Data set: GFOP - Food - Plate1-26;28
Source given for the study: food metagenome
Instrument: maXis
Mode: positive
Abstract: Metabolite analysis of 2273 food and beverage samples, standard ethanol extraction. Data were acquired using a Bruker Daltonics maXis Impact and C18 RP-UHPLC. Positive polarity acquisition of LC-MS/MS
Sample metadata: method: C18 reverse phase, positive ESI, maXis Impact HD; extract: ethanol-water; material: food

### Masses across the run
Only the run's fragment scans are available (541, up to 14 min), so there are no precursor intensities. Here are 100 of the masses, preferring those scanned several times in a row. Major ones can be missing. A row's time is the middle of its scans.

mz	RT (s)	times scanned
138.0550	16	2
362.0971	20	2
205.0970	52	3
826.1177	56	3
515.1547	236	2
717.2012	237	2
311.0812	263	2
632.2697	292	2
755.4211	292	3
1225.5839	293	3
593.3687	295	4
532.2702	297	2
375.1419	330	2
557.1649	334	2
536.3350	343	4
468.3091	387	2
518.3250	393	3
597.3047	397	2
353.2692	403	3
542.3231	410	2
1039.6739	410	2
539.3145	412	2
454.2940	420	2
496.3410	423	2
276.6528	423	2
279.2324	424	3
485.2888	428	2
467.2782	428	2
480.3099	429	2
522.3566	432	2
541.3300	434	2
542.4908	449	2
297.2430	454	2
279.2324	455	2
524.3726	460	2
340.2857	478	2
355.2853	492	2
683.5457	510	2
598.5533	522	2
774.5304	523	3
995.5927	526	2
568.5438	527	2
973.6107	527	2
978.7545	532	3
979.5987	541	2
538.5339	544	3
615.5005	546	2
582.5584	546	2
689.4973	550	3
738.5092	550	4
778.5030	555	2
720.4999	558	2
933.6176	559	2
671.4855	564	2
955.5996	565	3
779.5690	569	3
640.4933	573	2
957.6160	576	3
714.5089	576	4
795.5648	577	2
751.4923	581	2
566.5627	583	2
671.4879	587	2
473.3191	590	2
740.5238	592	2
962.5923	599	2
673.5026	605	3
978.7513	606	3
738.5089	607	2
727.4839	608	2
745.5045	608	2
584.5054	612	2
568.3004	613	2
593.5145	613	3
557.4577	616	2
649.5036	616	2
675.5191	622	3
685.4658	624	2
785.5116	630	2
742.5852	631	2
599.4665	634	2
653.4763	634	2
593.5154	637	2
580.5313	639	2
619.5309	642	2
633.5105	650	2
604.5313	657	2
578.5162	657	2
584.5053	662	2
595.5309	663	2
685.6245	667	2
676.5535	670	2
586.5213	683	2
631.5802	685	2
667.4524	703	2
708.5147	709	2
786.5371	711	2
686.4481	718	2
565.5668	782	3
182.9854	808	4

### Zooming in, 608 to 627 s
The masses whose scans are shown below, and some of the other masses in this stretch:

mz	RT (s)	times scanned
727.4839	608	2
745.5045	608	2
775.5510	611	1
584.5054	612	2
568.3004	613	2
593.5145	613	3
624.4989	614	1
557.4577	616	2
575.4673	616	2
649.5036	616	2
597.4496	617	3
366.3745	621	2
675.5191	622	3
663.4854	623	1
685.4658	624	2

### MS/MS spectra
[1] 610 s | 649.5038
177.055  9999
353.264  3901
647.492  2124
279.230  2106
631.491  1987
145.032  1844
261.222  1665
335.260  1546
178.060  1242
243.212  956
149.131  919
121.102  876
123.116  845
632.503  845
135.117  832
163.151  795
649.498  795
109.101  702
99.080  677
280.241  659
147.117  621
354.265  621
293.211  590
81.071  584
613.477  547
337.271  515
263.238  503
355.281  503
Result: Composition C39H69O7+; not identified further. Estimated probability 0.91.
Peak assignments:
- 99.080 C6H11O+
- 109.101 C8H13+
- 121.102 C9H13+
- 123.116 C9H15+
- 135.117 C10H15+
- 147.117 C11H15+
- 177.055 C10H9O3+
- 243.212 C18H27+
- 261.222 C18H29O+
- 263.238 C18H31O+
- 293.211 C18H29O3+
- 335.260 C21H35O3+
- 631.491 C39H67O6+
Possible structures for C39H68O7 [M+H]+ (probability):
- Uvaricin, CCCCCCCCCCC(OC(C)=O)C1CCC(C2CCC(C(O)CCCCCCCCCCCCC3=CC(C)OC3=O)O2)O1 0.47
- not listed 0.53

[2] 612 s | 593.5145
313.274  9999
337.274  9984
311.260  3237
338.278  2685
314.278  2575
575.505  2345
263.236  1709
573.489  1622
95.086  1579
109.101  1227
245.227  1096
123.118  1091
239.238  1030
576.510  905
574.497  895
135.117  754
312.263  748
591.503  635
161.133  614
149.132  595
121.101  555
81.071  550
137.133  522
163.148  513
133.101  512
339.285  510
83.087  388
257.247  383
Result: Ion C37H69O5+, likely [M+H]+ of C37H68O5; structure open. Estimated probability 0.98. Likely class: Glycerolipids.
Peak assignments:
- 95.086 C7H11+
- 109.101 C8H13+
- 121.101 C9H13+
- 123.118 C9H15+
- 133.101 C10H13+
- 135.117 C10H15+
- 137.133 C10H17+
- 149.132 C11H17+
- 161.133 C12H17+
- 163.148 C12H19+
- 239.238 C16H31O+
- 245.227 C18H29+
- 263.236 C18H31O+
- 311.260 C19H35O3+
- 313.274 C19H37O3+
- 337.274 C21H37O3+
- 575.505 C37H67O4+

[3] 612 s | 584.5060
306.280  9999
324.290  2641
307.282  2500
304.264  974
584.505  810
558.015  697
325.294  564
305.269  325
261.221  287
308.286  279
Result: Ion C38H66NO3+, likely [M+H]+ of C38H65NO3; structure open. Estimated probability 0.83. Likely class: Fatty Acyls.
Peak assignments:
- 304.264 C20H34NO+
- 306.280 C20H36NO+
- 324.290 C20H38NO2+
- 584.505 C38H66NO3+ precursor
Possible structures for C38H65NO3 [M+H]+ (probability):
- CCC=CCC=CCC=CCCCCCCCC(=O)NCCOC(=O)CCCCCCCC=CCC=CCCCCC (in silico) 0.11
- not listed 0.89

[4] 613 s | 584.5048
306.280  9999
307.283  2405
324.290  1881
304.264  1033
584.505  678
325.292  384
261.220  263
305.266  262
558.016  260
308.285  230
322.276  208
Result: Ion C38H66NO3+, likely [M+H]+ of C38H65NO3; structure open. Estimated probability 0.83. Likely class: Fatty Acyls.
Peak assignments:
- 304.264 C20H34NO+
- 306.280 C20H36NO+
- 324.290 C20H38NO2+
- 584.505 C38H66NO3+ precursor
Possible structures for C38H65NO3 [M+H]+ (probability):
- CCC=CCC=CCC=CCCCCCCCC(=O)NCCOC(=O)CCCCCCCC=CCC=CCCCCC (in silico) 0.11
- not listed 0.89

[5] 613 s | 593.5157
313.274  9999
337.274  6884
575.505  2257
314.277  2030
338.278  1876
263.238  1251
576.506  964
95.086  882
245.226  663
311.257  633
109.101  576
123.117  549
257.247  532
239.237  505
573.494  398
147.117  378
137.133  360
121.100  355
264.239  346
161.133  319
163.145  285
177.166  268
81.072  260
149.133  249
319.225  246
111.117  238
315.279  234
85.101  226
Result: Ion C37H69O5+, likely [M+H]+ of C37H68O5; structure open. Estimated probability 1.00. Likely class: Glycerolipids.
Peak assignments:
- 95.086 C7H11+
- 109.101 C8H13+
- 123.117 C9H15+
- 239.237 C16H31O+
- 245.226 C18H29+
- 257.247 C16H33O2+
- 263.238 C18H31O+
- 313.274 C19H37O3+
- 337.274 C21H37O3+
- 575.505 C37H67O4+

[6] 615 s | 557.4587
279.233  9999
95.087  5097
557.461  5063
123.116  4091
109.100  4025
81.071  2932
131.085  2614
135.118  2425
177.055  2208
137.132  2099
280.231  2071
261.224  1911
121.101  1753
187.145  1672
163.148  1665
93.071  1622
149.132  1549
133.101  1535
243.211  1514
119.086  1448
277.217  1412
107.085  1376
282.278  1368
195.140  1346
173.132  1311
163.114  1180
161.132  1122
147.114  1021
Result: Composition C36H61O4+; not identified further. Estimated probability 1.00. Likely class: Fatty Acyls.
Peak assignments:
- 81.071 C6H9+
- 93.071 C7H9+
- 107.085 C8H11+
- 119.086 C9H11+
- 121.101 C9H13+
- 123.116 C9H15+
- 131.085 C10H11+
- 133.101 C10H13+
- 137.132 C10H17+
- 149.132 C11H17+
- 163.148 C12H19+
- 173.132 C13H17+
- 177.055 C10H9O3+
- 243.211 C18H27+
- 277.217 C18H29O2+
- 279.233 C18H31O2+
- 557.461 C36H61O4+ precursor

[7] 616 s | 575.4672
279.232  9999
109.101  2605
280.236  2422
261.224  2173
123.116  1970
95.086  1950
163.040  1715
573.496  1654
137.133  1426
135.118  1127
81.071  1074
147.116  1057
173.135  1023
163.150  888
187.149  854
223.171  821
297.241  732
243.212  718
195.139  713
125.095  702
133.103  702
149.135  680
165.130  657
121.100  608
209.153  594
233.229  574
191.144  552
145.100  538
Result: Best ion formula, uncertain: C36H63O5+. This ion alone may not settle the call. Estimated probability 0.67.
Peak assignments:
- 81.071 C6H9+
- 95.086 C7H11+
- 109.101 C8H13+
- 123.116 C9H15+
- 135.118 C10H15+
- 137.133 C10H17+
- 147.116 C11H15+
- 163.040 C9H7O3+
- 187.149 C14H19+
- 191.144 C13H19O+
- 195.139 C12H19O2+
- 209.153 C13H21O2+
- 243.212 C18H27+
- 279.232 C18H31O2+

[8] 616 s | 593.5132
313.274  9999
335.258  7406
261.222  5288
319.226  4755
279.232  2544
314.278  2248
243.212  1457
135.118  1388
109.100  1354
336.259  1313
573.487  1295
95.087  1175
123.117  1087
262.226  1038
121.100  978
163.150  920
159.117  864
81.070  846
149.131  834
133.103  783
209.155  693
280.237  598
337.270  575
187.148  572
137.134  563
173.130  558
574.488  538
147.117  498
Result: Ion C37H69O5+, likely [M+H]+ of C37H68O5; structure open. Estimated probability 0.90. Likely class: Glycerolipids. A better scan would help confirm this.
Peak assignments:
- 81.070 C6H9+
- 95.087 C7H11+
- 123.117 C9H15+
- 147.117 C11H15+
- 159.117 C12H15+
- 187.148 C14H19+
- 209.155 C13H21O2+
- 243.212 C18H27+
- 261.222 C18H29O+
- 279.232 C18H31O2+
- 313.274 C19H37O3+
- 319.226 C20H31O3+
- 335.258 C21H35O3+

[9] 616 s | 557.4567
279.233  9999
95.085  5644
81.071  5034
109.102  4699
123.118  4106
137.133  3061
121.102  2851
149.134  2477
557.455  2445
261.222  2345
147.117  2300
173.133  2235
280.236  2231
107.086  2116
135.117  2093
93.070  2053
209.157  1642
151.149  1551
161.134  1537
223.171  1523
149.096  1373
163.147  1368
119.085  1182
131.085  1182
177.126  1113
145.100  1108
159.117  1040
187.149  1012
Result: Composition C36H61O4+; not identified further. Estimated probability 1.00. Likely class: Fatty Acyls.
Peak assignments:
- 81.071 C6H9+
- 93.070 C7H9+
- 95.085 C7H11+
- 107.086 C8H11+
- 109.102 C8H13+
- 119.085 C9H11+
- 121.102 C9H13+
- 123.118 C9H15+
- 131.085 C10H11+
- 135.117 C10H15+
- 137.133 C10H17+
- 147.117 C11H15+
- 149.096 C10H13O+
- 149.134 C11H17+
- 151.149 C11H19+
- 159.117 C12H15+
- 173.133 C13H17+
- 187.149 C14H19+
- 261.222 C18H29O+
- 279.233 C18H31O2+
- 557.455 C36H61O4+ precursor

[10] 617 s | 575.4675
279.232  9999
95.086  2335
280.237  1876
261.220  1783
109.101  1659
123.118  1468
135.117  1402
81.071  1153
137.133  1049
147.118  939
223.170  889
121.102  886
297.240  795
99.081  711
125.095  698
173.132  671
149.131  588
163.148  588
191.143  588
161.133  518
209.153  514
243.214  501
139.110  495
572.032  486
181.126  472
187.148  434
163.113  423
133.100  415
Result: Best ion formula, uncertain: C36H63O5+. Estimated probability 0.52.
Peak assignments:
- 81.071 C6H9+
- 95.086 C7H11+
- 99.081 C6H11O+
- 109.101 C8H13+
- 121.102 C9H13+
- 123.118 C9H15+
- 125.095 C8H13O+
- 135.117 C10H15+
- 137.133 C10H17+
- 147.118 C11H15+
- 161.133 C12H17+
- 163.113 C11H15O+
- 163.148 C12H19+
- 173.132 C13H17+
- 187.148 C14H19+
- 191.143 C13H19O+
- 223.170 C14H23O2+
- 279.232 C18H31O2+

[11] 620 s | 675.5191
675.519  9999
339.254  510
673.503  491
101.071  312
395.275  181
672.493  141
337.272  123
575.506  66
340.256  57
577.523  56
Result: Best ion formula, uncertain: C39H72NaO7+.

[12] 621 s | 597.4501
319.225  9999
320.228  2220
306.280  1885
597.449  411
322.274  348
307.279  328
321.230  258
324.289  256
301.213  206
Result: Best ion formula, uncertain: C36H62NaO5+. A better scan would help confirm this. Estimated probability 0.88.
Peak assignments:
- 319.225 C18H32NaO3+
- 597.449 C36H62NaO5+ precursor

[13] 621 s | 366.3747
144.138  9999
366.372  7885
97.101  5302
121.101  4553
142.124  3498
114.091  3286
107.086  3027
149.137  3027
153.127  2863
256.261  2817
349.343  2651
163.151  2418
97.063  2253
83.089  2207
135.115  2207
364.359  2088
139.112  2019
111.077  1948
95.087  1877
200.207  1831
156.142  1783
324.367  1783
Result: Composition C24H48NO+; not identified further. Estimated probability 0.95.
Peak assignments:
- 95.087 C7H11+
- 97.101 C7H13+
- 107.086 C8H11+
- 114.091 C6H12NO+
- 121.101 C9H13+
- 139.112 C9H15O+
- 144.138 C8H18NO+
- 153.127 C10H17O+
- 366.372 C24H48NO+ precursor

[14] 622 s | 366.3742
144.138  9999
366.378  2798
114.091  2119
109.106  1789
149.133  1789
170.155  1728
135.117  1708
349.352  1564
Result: Ion C24H48NO+, likely [M+H]+ of C24H47NO; structure open. Estimated probability 0.84.
Peak assignments:
- 135.117 C10H15+
- 144.138 C8H18NO+
- 149.133 C11H17+
- 366.378 C24H48NO+ precursor

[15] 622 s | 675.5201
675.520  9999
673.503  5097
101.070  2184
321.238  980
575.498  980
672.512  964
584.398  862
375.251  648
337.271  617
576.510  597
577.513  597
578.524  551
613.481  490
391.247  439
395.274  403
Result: Best ion formula, uncertain: C39H72NaO7+. A better scan would help confirm this.

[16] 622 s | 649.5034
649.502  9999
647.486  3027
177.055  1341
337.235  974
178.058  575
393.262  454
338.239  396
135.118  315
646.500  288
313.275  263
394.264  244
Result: Best ion formula, uncertain: C37H70NaO7+.

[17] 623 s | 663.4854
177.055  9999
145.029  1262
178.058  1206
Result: Composition C39H67O8+; not identified further. Estimated probability 0.99. Likely class: Cinnamic acids and derivatives.
Peak assignments:
- 145.029 C9H5O2+
- 177.055 C10H9O3+

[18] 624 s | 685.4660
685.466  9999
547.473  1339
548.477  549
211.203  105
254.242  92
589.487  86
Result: Ion C39H66NaO8+, likely [M+Na]+ of C39H66O8; structure open. This ion alone may not settle the call. Estimated probability 0.92.
Peak assignments:
- 589.487 C37H65O5+
- 685.466 C39H66NaO8+ precursor

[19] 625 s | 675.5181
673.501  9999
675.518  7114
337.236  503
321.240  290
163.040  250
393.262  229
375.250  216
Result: Best ion formula, uncertain: C39H72NaO7+.

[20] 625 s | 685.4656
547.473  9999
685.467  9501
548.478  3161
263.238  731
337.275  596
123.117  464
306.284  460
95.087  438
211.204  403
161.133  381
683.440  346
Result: Ion C39H66NaO8+, likely [M+Na]+ of C39H66O8; structure open. Estimated probability 0.92. Likely class: Cinnamic acids and derivatives. This ion alone may not settle the call.
Peak assignments:
- 95.087 C7H11+
- 123.117 C9H15+
- 263.238 C18H31O+
- 337.275 C21H37O3+
- 685.467 C39H66NaO8+ precursor

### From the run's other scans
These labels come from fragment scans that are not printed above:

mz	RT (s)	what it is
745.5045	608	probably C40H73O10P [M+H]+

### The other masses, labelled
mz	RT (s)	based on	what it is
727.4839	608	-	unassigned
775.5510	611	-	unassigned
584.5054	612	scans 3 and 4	probably C38H65NO3 [M+H]+
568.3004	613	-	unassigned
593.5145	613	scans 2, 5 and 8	probably C37H68O5 [M+H]+
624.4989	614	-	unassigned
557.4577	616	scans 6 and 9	C36H61O4+
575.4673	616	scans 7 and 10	tentatively C36H63O5+
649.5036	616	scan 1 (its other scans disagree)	C39H69O7+
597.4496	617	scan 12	tentatively C36H62NaO5+
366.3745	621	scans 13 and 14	probably C24H47NO [M+H]+
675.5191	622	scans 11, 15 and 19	tentatively C39H72NaO7+
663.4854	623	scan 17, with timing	probably [M+H]+ of the molecule that gives 685.4658 (C39H66O8)
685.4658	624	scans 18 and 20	probably C39H66O8 [M+Na]+

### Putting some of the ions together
- At 624 s, 2 masses probably come from one molecule, C39H66O8: 685.4658 [M+Na]+ and 663.4854 [M+H]+.